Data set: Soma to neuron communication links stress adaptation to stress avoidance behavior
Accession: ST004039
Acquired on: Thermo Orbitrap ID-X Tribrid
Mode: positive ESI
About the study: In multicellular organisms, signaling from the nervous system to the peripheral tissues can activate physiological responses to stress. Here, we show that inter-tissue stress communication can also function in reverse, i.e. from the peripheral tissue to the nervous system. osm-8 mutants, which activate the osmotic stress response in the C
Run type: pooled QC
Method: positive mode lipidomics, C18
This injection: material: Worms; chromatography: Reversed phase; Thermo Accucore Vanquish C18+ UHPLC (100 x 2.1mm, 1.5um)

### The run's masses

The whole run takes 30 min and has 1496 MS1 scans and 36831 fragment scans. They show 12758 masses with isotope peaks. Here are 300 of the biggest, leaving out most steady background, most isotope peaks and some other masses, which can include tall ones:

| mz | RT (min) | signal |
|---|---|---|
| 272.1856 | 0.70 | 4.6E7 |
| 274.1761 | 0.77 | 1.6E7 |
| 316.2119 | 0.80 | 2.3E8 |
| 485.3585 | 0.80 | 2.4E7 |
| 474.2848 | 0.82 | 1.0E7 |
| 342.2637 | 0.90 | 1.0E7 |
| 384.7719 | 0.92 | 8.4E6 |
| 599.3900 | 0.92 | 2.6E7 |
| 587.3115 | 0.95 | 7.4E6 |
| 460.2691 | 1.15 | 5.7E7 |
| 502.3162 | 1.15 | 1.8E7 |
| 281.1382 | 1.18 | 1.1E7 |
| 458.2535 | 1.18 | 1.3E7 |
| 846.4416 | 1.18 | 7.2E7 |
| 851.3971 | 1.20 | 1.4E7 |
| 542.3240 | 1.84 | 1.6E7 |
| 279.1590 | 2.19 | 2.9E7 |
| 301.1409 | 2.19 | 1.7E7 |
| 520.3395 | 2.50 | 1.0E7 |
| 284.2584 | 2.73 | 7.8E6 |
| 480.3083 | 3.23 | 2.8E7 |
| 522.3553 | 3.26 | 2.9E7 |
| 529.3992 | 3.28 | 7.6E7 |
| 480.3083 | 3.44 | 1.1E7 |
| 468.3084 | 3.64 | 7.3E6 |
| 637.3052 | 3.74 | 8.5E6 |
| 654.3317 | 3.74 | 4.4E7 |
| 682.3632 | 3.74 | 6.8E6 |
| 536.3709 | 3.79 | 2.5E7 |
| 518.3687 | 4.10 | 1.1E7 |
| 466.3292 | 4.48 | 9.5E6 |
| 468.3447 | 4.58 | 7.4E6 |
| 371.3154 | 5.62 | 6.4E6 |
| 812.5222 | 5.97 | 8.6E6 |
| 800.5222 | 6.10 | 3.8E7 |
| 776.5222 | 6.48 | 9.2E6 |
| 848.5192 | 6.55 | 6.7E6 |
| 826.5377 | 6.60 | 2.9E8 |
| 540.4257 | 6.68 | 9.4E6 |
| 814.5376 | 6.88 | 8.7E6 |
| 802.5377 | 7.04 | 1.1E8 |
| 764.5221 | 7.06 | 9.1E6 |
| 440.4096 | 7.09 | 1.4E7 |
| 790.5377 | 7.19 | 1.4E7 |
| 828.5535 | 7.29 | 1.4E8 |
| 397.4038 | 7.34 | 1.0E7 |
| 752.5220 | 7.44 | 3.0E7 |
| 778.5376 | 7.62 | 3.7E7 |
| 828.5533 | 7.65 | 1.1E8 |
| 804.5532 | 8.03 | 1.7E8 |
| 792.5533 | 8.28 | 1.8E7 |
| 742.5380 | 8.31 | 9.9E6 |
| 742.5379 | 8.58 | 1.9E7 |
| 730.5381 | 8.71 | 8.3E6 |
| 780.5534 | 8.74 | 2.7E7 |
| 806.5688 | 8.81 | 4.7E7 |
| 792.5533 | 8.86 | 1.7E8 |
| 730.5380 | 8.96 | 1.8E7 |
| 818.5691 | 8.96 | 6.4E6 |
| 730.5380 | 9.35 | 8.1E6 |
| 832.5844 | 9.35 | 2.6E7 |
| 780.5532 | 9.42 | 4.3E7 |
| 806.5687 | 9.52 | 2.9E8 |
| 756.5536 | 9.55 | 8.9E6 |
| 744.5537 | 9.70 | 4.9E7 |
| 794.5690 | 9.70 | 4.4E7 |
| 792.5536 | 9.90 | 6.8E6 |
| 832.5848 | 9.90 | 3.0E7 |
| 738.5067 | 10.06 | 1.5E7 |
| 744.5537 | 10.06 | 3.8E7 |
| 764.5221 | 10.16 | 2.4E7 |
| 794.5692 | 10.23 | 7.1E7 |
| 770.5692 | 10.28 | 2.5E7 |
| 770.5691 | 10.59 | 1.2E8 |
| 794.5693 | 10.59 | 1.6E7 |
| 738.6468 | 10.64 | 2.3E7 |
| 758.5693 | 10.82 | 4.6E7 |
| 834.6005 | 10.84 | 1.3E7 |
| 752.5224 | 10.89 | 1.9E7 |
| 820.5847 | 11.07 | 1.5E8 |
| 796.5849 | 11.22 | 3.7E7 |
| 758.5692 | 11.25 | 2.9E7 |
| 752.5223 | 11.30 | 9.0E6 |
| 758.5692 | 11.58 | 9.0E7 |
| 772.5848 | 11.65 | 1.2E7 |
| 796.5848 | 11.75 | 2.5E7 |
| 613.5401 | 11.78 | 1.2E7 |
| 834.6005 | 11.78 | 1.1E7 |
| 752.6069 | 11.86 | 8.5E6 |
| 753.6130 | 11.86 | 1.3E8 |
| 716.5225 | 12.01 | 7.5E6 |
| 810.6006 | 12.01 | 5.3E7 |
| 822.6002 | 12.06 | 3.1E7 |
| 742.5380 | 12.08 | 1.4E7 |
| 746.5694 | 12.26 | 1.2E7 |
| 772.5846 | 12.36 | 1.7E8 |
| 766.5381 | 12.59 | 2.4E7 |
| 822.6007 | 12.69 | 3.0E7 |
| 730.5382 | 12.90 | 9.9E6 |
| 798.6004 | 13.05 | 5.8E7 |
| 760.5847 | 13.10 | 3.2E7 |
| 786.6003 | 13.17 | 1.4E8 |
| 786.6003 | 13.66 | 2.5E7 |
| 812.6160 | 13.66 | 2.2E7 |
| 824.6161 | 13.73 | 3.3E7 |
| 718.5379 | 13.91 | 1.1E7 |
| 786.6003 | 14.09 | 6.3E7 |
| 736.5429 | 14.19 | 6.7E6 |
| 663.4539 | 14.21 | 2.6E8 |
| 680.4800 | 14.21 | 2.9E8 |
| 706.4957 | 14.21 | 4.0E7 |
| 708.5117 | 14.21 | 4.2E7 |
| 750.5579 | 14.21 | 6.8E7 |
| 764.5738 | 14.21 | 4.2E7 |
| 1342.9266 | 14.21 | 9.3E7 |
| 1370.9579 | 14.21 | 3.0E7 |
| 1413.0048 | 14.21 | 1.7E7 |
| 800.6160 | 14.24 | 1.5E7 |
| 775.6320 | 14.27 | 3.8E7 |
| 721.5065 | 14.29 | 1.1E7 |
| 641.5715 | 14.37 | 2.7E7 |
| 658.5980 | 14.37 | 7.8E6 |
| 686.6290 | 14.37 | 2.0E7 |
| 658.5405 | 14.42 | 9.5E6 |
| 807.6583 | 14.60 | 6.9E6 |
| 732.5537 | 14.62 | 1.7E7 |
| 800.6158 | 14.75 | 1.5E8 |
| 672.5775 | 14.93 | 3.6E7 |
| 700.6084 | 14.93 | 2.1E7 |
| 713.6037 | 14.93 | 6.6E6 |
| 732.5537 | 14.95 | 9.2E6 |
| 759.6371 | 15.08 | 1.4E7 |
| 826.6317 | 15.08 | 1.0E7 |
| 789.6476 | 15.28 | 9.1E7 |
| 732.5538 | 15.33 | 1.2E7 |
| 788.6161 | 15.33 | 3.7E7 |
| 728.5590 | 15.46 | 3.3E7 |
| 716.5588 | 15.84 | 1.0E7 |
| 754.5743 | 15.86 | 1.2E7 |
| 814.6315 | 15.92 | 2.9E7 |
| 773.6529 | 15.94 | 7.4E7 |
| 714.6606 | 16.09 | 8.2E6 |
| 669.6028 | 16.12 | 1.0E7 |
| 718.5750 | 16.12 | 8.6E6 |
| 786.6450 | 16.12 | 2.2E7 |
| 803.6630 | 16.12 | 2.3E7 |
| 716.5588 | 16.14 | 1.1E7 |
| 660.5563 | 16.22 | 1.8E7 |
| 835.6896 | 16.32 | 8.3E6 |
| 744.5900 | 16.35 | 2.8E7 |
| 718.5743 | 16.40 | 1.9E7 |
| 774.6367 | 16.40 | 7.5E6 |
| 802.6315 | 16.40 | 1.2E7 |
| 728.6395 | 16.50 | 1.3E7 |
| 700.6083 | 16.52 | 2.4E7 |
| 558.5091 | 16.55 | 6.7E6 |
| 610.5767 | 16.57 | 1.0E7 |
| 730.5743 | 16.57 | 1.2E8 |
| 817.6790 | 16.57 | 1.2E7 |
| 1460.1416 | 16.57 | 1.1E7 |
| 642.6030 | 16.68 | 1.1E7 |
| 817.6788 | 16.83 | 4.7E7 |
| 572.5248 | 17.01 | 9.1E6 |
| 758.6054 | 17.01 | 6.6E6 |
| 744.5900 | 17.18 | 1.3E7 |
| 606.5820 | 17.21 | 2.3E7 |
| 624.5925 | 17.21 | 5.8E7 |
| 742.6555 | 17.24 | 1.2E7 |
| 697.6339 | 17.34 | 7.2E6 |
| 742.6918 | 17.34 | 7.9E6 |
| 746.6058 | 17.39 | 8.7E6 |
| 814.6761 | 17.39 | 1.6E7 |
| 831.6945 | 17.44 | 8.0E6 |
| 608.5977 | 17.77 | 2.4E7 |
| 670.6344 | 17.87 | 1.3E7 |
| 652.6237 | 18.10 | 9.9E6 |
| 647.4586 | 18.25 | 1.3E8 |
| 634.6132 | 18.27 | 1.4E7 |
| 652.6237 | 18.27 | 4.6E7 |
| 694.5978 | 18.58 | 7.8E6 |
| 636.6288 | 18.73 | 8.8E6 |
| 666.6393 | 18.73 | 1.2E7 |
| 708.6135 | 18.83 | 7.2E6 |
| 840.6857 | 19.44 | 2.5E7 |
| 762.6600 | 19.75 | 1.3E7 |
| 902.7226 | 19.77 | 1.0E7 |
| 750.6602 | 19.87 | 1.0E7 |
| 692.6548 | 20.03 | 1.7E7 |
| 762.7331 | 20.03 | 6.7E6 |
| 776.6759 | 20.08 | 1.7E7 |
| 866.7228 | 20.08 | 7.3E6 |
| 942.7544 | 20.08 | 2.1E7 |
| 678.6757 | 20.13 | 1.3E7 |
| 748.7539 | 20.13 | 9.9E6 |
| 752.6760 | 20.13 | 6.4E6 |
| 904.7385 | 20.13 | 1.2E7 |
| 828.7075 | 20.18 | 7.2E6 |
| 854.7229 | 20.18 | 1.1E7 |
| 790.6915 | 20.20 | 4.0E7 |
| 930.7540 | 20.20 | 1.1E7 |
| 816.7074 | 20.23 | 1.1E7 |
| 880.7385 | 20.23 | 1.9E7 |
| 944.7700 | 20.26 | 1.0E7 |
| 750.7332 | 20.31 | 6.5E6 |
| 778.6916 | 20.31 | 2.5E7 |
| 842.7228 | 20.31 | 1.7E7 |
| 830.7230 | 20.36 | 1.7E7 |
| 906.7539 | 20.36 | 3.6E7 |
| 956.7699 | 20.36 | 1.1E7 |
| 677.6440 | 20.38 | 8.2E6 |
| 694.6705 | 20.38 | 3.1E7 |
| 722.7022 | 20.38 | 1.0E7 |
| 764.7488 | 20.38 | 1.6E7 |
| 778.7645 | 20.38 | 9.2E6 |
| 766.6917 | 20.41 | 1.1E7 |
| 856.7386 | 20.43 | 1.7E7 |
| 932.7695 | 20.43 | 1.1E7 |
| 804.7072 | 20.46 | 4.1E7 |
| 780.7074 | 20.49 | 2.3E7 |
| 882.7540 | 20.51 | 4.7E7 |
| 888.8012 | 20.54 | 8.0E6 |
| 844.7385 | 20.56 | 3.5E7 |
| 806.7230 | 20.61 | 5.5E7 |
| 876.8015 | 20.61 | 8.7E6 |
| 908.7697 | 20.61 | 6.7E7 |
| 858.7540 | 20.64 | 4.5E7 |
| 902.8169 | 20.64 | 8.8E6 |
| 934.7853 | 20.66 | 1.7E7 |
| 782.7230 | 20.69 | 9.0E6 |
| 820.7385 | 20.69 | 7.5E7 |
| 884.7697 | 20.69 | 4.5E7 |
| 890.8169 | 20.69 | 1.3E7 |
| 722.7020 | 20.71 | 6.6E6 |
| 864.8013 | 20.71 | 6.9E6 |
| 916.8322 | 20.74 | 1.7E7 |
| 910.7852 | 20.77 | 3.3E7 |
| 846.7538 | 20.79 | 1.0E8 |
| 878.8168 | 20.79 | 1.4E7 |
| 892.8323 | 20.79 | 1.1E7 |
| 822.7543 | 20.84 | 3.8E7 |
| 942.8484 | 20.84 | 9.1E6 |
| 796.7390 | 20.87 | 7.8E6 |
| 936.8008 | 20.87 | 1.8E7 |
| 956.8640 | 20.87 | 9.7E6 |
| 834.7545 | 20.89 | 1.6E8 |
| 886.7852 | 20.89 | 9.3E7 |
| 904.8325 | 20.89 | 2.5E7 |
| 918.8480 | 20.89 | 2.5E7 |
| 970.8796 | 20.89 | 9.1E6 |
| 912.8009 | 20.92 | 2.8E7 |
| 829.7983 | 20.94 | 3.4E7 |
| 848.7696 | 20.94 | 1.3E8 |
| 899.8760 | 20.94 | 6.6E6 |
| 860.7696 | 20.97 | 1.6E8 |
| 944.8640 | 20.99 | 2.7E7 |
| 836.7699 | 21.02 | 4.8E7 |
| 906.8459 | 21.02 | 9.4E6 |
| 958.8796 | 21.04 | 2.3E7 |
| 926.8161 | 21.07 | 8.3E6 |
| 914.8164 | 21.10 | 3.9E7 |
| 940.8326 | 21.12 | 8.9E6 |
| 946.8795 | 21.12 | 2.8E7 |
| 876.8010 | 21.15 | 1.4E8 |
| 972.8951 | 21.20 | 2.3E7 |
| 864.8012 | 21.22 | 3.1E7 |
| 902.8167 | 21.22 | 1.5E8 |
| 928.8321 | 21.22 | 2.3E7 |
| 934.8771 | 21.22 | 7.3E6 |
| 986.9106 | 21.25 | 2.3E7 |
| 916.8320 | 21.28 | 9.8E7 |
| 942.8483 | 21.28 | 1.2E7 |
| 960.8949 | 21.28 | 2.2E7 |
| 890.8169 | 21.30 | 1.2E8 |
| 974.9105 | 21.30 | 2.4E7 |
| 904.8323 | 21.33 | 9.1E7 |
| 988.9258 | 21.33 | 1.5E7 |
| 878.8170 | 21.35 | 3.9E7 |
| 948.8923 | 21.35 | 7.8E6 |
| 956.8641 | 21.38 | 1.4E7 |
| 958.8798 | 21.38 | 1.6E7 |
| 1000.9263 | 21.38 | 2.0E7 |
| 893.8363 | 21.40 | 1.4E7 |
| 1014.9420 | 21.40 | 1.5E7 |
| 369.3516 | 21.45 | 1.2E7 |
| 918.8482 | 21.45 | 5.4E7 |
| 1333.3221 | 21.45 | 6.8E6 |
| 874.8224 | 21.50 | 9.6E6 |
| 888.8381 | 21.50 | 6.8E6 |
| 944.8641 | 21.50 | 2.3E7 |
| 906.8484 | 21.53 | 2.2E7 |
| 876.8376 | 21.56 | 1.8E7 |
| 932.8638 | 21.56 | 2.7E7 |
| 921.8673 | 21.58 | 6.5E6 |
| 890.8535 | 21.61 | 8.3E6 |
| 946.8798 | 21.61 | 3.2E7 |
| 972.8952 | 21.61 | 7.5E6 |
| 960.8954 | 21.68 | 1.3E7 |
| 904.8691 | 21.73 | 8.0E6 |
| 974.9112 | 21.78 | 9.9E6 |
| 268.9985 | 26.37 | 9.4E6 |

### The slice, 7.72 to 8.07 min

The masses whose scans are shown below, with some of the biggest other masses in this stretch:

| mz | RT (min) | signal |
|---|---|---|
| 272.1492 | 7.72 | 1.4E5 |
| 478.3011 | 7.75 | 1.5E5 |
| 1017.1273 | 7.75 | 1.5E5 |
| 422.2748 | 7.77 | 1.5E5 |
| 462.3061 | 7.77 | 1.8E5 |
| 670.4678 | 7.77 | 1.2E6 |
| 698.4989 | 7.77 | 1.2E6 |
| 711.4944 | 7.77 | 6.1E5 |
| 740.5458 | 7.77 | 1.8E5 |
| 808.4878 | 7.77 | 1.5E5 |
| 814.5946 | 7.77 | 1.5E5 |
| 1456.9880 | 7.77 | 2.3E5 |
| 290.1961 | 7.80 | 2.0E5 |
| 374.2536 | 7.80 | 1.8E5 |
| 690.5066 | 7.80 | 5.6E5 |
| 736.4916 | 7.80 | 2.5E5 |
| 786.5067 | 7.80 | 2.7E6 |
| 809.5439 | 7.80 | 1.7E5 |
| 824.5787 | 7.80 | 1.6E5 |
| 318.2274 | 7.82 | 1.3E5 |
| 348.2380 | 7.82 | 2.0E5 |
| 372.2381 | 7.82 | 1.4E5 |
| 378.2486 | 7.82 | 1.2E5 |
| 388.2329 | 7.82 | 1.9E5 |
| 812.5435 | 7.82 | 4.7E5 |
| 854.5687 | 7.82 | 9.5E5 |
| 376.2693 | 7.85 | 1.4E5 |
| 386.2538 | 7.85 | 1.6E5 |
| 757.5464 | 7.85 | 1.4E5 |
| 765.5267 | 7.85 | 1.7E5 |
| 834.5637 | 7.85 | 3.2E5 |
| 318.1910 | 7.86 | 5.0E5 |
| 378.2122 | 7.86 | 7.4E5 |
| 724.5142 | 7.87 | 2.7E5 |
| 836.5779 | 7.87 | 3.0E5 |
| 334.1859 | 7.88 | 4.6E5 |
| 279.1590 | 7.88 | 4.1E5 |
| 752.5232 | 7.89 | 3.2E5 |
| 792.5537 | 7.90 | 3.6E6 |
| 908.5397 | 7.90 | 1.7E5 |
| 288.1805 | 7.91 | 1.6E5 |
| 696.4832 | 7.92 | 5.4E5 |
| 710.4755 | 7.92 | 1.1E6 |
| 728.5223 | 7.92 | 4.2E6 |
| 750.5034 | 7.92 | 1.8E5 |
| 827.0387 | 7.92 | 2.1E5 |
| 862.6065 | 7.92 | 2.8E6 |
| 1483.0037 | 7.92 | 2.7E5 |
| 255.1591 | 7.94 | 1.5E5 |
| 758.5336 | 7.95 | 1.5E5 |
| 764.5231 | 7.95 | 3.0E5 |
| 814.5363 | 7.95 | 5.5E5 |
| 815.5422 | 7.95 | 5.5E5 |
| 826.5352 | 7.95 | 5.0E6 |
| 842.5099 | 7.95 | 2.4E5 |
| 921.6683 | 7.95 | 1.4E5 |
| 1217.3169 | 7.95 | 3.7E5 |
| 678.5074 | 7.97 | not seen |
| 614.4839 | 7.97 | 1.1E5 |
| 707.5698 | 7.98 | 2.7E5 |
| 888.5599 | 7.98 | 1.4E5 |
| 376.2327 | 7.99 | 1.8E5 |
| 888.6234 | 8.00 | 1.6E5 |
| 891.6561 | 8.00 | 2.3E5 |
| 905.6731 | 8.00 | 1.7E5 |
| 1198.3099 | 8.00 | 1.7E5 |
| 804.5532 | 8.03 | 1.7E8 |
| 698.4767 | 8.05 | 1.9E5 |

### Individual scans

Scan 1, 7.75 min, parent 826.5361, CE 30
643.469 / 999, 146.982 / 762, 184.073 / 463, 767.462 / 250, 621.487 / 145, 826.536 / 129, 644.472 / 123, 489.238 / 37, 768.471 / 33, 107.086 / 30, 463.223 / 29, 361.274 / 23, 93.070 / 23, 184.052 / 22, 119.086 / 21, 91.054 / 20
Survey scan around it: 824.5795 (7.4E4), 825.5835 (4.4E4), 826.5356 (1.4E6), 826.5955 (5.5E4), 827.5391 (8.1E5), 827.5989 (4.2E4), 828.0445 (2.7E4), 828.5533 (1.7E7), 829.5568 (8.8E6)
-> C46H78NNaO8P+; most likely C46H78NO8P as [M+Na]+. No structure assigned. (p = 0.98).
Peak formulas, by exact mass:
  146.982 = C2H5NaO4P+
  621.487 = C41H65O4+
  767.462 = C43H69NaO8P+ (C3H9N lost)
  826.536 = precursor

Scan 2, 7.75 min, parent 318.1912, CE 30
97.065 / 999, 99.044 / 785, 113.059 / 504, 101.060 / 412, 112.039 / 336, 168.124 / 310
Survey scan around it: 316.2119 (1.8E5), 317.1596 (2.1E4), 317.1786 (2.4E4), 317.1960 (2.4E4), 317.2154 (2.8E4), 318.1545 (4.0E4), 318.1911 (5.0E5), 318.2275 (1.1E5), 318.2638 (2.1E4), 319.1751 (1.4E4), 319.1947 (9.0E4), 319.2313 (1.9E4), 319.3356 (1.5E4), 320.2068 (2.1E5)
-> Ion formula probably C15H28NO6+. (p = 0.87).
Peak formulas, by exact mass:
  97.065 = C6H9O+
  99.044 = C5H7O2+
  101.060 = C5H9O2+
  113.059 = C6H9O2+

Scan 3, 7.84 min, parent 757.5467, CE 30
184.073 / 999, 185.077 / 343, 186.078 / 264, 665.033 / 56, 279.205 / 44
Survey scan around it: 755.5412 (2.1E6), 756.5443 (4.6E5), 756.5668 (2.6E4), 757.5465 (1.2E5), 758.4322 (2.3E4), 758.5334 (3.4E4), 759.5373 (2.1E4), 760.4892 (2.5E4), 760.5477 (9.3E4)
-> Ion formula probably C41H78N2O8P+. Another ion of the same compound would help confirm this. (p = 0.82).
Peak formulas, by exact mass:
  184.073 = C5H15NO4P+

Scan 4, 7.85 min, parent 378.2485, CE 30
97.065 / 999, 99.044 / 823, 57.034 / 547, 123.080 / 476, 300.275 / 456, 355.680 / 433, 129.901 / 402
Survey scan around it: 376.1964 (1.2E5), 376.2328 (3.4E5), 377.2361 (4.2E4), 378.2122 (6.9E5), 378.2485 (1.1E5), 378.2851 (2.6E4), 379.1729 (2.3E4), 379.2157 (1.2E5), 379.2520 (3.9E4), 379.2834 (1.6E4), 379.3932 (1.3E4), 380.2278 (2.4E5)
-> Ion formula probably C18H36NO7+. (p = 0.78) The spectrum may be mixed.
Peak formulas, by exact mass:
  57.034 = C3H5O+
  97.065 = C6H9O+
  99.044 = C5H7O2+
  123.080 = C8H11O+

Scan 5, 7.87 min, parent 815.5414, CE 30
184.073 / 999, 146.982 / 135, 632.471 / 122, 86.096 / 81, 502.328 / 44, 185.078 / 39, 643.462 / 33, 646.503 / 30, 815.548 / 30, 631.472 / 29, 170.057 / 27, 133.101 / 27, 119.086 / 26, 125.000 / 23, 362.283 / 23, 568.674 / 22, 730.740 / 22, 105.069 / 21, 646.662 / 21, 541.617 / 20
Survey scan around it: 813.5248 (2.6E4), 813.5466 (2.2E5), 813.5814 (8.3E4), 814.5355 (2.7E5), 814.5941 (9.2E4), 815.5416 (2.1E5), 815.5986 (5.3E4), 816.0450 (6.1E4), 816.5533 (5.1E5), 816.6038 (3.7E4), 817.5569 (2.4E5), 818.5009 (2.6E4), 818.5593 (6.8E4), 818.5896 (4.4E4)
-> Probably PE 42:9, C47H76NO8P, as [M+H]+. The selected precursor is its M+1 isotope peak. (p = 0.86)

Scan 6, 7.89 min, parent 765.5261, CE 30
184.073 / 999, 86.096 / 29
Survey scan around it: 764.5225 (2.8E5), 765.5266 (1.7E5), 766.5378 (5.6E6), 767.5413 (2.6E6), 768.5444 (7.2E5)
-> Tentatively CCC=CCC=CCC=CCCCCCCCC(=O)OC(COC(=O)CCCCC=CCC=CCC=CCCCCC)COP(=O)(O)OCCN(C)C or a related isomer (C43H74NO8P, [M+H]+). (p = 0.52) Likely class: Glycerophospholipids. The selected precursor is its M+1 isotope peak.

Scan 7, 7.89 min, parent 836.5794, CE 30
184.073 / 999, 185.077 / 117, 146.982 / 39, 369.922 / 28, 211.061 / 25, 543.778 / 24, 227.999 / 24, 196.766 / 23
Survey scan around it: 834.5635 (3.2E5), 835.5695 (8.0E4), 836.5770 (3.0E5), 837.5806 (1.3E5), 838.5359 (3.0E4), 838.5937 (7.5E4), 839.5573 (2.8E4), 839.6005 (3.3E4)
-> Ion formula probably C47H83NO9P+.
Peak formulas, by exact mass:
  184.073 = C5H15NO4P+

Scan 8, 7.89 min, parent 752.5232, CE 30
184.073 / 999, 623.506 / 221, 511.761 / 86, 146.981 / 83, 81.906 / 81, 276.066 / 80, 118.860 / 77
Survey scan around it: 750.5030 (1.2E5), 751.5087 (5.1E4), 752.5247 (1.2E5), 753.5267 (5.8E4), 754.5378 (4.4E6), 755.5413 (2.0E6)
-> Probably PC 34:5, C42H74NO8P, as [M+H]+. This scan alone may not settle the call. (p = 0.77).
Peak formulas, by exact mass:
  184.073 = C5H15NO4P+

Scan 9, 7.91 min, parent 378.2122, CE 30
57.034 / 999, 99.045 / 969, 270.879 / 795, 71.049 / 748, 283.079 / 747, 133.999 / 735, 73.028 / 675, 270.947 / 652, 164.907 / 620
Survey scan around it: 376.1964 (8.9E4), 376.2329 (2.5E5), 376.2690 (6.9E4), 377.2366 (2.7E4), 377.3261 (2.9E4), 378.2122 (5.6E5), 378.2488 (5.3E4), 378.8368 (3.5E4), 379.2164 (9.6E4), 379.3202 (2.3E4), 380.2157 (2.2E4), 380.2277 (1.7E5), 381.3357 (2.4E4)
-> C17H32NO8+; most likely C17H28O8 as [M+NH4]+. No structure assigned. This scan alone may not settle the call. (p = 0.79).
Peak formulas, by exact mass:
  57.034 = C3H5O+
  71.049 = C4H7O+
  73.028 = C3H5O2+
  99.045 = C5H7O2+

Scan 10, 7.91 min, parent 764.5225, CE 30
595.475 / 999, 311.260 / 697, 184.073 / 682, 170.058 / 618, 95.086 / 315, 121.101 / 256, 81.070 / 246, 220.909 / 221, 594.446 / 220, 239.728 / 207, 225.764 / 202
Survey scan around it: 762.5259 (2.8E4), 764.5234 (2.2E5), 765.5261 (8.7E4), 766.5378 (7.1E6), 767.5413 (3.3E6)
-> The ion is C43H75NO8P+. (p = 0.99).
Peak formulas, by exact mass:
  81.070 = C6H9+
  95.086 = C7H11+
  121.101 = C9H13+
  170.058 = C4H13NO4P+
  184.073 = C5H15NO4P+
  311.260 = C22H33N+•
  595.475 = C42H61NO+•

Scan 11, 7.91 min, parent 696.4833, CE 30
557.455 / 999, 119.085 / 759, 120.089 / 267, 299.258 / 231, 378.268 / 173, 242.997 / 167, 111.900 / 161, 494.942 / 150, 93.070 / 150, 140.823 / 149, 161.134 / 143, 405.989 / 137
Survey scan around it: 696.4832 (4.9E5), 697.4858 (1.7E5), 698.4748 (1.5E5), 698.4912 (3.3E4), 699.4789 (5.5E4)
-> By mass alone: 119.085 C9H11+, 93.070 C7H9+. No confident formula. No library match.

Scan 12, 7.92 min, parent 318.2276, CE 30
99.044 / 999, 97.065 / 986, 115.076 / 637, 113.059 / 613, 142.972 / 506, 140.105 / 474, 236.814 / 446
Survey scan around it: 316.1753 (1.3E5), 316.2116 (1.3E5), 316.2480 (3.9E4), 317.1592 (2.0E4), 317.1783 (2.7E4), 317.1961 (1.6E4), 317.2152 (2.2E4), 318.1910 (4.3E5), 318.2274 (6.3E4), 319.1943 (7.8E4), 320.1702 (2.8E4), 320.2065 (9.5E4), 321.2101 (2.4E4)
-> Ion formula probably C16H32NO5+. This scan alone may not settle the call. (p = 0.79) The spectrum may be mixed.
Peak formulas, by exact mass:
  97.065 = C6H9O+
  99.044 = C5H7O2+
  113.059 = C6H9O2+
  115.076 = C6H11O2+

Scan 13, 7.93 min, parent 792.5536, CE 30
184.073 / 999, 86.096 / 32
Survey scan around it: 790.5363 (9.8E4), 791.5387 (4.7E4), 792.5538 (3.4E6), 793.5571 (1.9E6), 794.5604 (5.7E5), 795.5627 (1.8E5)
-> Ion formula probably C45H79NO8P+.
Peak formulas, by exact mass:
  184.073 = C5H15NO4P+

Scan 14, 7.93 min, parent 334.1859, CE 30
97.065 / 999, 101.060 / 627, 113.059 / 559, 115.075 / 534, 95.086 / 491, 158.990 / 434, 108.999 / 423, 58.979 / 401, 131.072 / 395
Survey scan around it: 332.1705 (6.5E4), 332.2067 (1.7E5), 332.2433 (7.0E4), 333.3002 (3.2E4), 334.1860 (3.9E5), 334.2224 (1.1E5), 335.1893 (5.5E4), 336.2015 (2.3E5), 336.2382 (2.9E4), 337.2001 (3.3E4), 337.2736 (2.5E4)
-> C15H28NO7+; most likely C15H24O7 as [M+NH4]+. No structure assigned. This scan alone may not settle the call. (p = 0.75).
Peak formulas, by exact mass:
  95.086 = C7H11+
  97.065 = C6H9O+
  101.060 = C5H9O2+
  113.059 = C6H9O2+
  115.075 = C6H11O2+

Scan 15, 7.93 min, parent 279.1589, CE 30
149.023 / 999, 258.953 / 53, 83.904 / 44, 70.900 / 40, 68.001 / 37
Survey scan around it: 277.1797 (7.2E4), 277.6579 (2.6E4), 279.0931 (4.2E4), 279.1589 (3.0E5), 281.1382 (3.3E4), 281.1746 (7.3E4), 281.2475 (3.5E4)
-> C16H23O4+; most likely C16H22O4 as [M+H]+. No structure assigned. (p = 0.73). Likely class: Benzene and substituted derivatives.
Structure candidates for C16H22O4 [M+H]+, most likely first:
  0.26 Dibutyl phthalate, CCCCOC(=O)c1ccccc1C(=O)OCCCC
  0.05 Octyl hydrogen phthalate, CCCCCCCCOC(=O)c1ccccc1C(=O)O
  0.05 Diisobutyl phthalate, CC(C)COC(=O)c1ccccc1C(=O)OCC(C)C
  0.64 other
Peak formulas, by exact mass:
  149.023 = C8H5O3+

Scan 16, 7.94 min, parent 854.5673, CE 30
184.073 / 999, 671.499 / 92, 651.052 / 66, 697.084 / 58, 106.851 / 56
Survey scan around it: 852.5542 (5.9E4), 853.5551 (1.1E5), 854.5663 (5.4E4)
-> Fragments are those of a phosphatidylcholine. Mass fits PC 42:10, C50H80NO8P, as [M+H]+. Sum composition; the individual chains are not resolved.
Peak formulas, by exact mass:
  184.073 = C5H15NO4P+
  671.499 = C38H72O7P+

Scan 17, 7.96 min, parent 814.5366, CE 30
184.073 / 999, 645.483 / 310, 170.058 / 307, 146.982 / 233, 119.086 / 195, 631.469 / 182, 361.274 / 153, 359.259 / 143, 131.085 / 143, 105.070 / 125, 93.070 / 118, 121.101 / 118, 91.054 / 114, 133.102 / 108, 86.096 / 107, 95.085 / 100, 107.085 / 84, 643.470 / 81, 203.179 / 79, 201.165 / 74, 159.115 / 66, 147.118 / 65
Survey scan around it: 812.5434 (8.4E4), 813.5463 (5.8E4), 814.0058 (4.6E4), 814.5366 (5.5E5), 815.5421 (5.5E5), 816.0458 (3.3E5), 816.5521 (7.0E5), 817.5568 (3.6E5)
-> C47H77NO8P+; most likely C47H76NO8P as [M+H]+. No structure assigned. (p = 0.99). Likely class: Glycerophospholipids.
Peak formulas, by exact mass:
  86.096 = C5H12N+
  91.054 = C7H7+
  93.070 = C7H9+
  95.085 = C7H11+
  105.070 = C8H9+
  107.085 = C8H11+
  119.086 = C9H11+
  121.101 = C9H13+
  131.085 = C10H11+
  133.102 = C10H13+
  170.058 = C4H13NO4P+
  184.073 = C5H15NO4P+
  203.179 = C15H23+
  359.259 = C26H33N+•
  631.469 = C35H68O7P+
  645.483 = C36H70O7P+

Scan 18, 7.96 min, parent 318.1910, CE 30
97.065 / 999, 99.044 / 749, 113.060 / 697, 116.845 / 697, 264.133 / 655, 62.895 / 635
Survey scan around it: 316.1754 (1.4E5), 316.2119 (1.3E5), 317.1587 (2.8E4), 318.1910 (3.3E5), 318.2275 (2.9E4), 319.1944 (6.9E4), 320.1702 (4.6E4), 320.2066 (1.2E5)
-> C15H28NO6+; most likely C15H24O6 as [M+NH4]+. No structure assigned. This scan alone may not settle the call. (p = 0.87).
Peak formulas, by exact mass:
  97.065 = C6H9O+
  99.044 = C5H7O2+
  113.060 = C6H9O2+

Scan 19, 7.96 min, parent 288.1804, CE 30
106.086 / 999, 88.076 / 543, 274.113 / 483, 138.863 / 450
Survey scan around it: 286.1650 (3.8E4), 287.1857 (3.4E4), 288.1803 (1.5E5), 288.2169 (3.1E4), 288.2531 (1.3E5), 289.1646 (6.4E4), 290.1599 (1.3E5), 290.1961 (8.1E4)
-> Ion formula probably C14H26NO5+. (p = 0.88) The spectrum may be mixed.
Peak formulas, by exact mass:
  88.076 = C4H10NO+
  106.086 = C4H12NO2+

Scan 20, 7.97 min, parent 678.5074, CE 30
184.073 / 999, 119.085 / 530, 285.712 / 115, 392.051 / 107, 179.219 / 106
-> phosphatidylcholine; PC 28:0; C36H72NO8P; [M+H]+.
Peak formulas, by exact mass:
  119.085 = C9H11+
  184.073 = C5H15NO4P+

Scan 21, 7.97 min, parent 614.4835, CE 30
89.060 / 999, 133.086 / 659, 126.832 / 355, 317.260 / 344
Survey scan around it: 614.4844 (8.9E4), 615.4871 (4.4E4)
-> C31H68NO10+; most likely C31H64O10 as [M+NH4]+. No structure assigned. (p = 0.72).
Structure candidates for C31H64O10 [M+NH4]+, most likely first:
  0.24 CCCCCCCCCCCCCOCCOCCOCCOCCOCCOCCOCCOCCOCCO
  0.76 other
Peak formulas, by exact mass:
  89.060 = C4H9O2+
  133.086 = C6H13O3+

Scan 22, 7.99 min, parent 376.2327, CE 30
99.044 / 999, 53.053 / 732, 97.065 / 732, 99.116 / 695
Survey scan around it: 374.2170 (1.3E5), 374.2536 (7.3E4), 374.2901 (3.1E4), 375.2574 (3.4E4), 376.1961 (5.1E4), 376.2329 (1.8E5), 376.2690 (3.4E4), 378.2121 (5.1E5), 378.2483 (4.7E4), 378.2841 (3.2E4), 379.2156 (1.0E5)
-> Ion formula probably C18H34NO7+. This scan alone may not settle the call. (p = 0.88).
Peak formulas, by exact mass:
  97.065 = C6H9O+
  99.044 = C5H7O2+
  99.116 = C7H15+

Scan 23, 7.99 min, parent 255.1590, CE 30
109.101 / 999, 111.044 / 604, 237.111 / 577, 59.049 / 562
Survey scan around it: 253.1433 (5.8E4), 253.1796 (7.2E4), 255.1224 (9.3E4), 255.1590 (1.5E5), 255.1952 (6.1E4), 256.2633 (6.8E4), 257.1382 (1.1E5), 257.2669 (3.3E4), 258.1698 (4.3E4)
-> Ion formula probably C14H23O4+. (p = 0.82) The spectrum may be mixed.
Peak formulas, by exact mass:
  59.049 = C3H7O+
  109.101 = C8H13+
  111.044 = C6H7O2+

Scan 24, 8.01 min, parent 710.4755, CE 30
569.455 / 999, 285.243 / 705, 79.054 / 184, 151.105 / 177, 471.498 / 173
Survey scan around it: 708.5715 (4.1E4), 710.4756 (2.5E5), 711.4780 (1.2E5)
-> Fragments are those of a phosphatidylethanolamine. Mass fits PE 34:5, C39H68NO8P, as [M+H]+.
Peak formulas, by exact mass:
  79.054 = C6H7+
  285.243 = C17H33O3+
  569.455 = C37H61O4+

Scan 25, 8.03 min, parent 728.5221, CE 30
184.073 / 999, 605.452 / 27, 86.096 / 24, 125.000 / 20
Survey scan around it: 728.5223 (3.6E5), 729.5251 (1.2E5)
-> phosphatidylcholine; PC 32:3; C40H74NO8P; [M+H]+.
Peak formulas, by exact mass:
  184.073 = C5H15NO4P+

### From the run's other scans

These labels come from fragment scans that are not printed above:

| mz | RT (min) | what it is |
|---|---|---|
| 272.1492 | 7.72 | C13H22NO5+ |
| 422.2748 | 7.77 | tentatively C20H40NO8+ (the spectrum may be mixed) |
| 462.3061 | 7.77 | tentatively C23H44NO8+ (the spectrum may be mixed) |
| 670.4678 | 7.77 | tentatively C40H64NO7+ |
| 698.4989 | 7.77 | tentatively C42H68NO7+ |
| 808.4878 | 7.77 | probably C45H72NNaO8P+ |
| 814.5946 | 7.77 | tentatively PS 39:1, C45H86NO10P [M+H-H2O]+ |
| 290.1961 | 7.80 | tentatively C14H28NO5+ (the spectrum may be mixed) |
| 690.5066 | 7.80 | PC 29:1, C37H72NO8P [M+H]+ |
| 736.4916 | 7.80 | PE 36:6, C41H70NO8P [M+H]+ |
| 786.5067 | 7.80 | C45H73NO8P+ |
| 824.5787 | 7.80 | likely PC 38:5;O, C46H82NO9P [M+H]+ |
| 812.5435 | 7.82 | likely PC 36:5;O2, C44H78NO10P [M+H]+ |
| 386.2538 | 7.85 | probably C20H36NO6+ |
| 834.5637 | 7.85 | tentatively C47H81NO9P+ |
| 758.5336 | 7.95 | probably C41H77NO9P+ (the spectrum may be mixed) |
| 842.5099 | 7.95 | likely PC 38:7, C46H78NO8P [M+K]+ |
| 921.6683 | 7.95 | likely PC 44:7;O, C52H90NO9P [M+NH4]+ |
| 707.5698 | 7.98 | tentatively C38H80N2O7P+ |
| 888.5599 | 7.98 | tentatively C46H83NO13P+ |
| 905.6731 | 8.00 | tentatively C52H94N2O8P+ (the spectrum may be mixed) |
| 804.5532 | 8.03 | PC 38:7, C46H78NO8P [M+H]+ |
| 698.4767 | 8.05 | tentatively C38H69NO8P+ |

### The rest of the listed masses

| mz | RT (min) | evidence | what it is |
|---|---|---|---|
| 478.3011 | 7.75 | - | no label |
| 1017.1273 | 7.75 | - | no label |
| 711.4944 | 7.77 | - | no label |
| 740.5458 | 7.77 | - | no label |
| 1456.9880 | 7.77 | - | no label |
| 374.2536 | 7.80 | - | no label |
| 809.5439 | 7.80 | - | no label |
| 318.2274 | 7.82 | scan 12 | tentatively C16H32NO5+ (the spectrum may be mixed) |
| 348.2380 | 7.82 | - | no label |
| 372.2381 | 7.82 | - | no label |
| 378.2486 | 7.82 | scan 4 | tentatively C18H36NO7+ (the spectrum may be mixed) |
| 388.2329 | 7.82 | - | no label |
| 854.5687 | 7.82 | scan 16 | PC 42:10, C50H80NO8P [M+H]+ |
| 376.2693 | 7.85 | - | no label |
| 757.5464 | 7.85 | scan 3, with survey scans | probably an isotope peak of 754.5378, and not the ion that its scan alone suggests |
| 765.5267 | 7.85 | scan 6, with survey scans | probably an isotope peak of 764.5231 |
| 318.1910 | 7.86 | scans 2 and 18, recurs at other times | probably C15H24O6 [M+NH4]+ (perhaps background, or a peak's tail) |
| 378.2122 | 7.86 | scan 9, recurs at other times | probably C17H28O8 [M+NH4]+ (perhaps background, or a peak's tail) |
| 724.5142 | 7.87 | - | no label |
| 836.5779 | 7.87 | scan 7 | tentatively C47H83NO9P+ |
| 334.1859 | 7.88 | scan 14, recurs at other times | probably C15H24O7 [M+NH4]+ (perhaps background, or a peak's tail) |
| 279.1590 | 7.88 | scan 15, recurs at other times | probably C16H22O4 [M+H]+ (perhaps background, or a peak's tail) |
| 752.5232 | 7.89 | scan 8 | likely PC 34:5, C42H74NO8P [M+H]+ |
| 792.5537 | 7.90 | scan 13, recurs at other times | tentatively C45H79NO8P+ (perhaps background, or a peak's tail) |
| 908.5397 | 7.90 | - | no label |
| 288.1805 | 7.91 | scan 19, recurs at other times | tentatively C14H26NO5+ (the spectrum may be mixed) (perhaps background, or a peak's tail) |
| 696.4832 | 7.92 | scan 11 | no label |
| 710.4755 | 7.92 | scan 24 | PE 34:5, C39H68NO8P [M+H]+ |
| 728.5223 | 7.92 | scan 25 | PC 32:3, C40H74NO8P [M+H]+ |
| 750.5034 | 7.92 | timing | probably [M+Na]+ of the molecule that gives 728.5223 (PC 32:3) |
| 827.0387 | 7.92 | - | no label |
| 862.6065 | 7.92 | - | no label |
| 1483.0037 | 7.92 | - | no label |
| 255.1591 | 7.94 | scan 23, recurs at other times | tentatively C14H23O4+ (the spectrum may be mixed) (perhaps background, or a peak's tail) |
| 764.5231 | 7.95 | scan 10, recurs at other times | C43H75NO8P+ (perhaps background, or a peak's tail) |
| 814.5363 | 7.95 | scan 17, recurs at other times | probably C47H76NO8P [M+H]+ (perhaps background, or a peak's tail) |
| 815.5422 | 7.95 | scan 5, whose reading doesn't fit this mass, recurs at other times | no label (perhaps background, or a peak's tail) |
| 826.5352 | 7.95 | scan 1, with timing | probably [M+Na]+ of the molecule that gives 842.5099 (likely PC 38:7) |
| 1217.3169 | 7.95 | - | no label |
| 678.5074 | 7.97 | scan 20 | PC 28:0, C36H72NO8P [M+H]+ (not in the survey scan, so doubtful) |
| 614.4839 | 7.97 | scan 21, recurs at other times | probably C31H64O10 [M+NH4]+ (perhaps background, or a peak's tail) |
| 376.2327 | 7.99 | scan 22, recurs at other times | tentatively C18H34NO7+ (perhaps background, or a peak's tail) |
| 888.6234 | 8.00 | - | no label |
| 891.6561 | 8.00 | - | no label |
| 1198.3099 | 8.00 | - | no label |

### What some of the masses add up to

- At 7.92 min, 2 masses probably come from one molecule, PC 32:3 (C40H74NO8P): 728.5223 [M+H]+ and 750.5034 [M+Na]+.
- At 7.95 min, 2 masses probably come from one molecule, likely PC 38:7 (C46H78NO8P): 842.5099 [M+K]+ and 826.5352 [M+Na]+.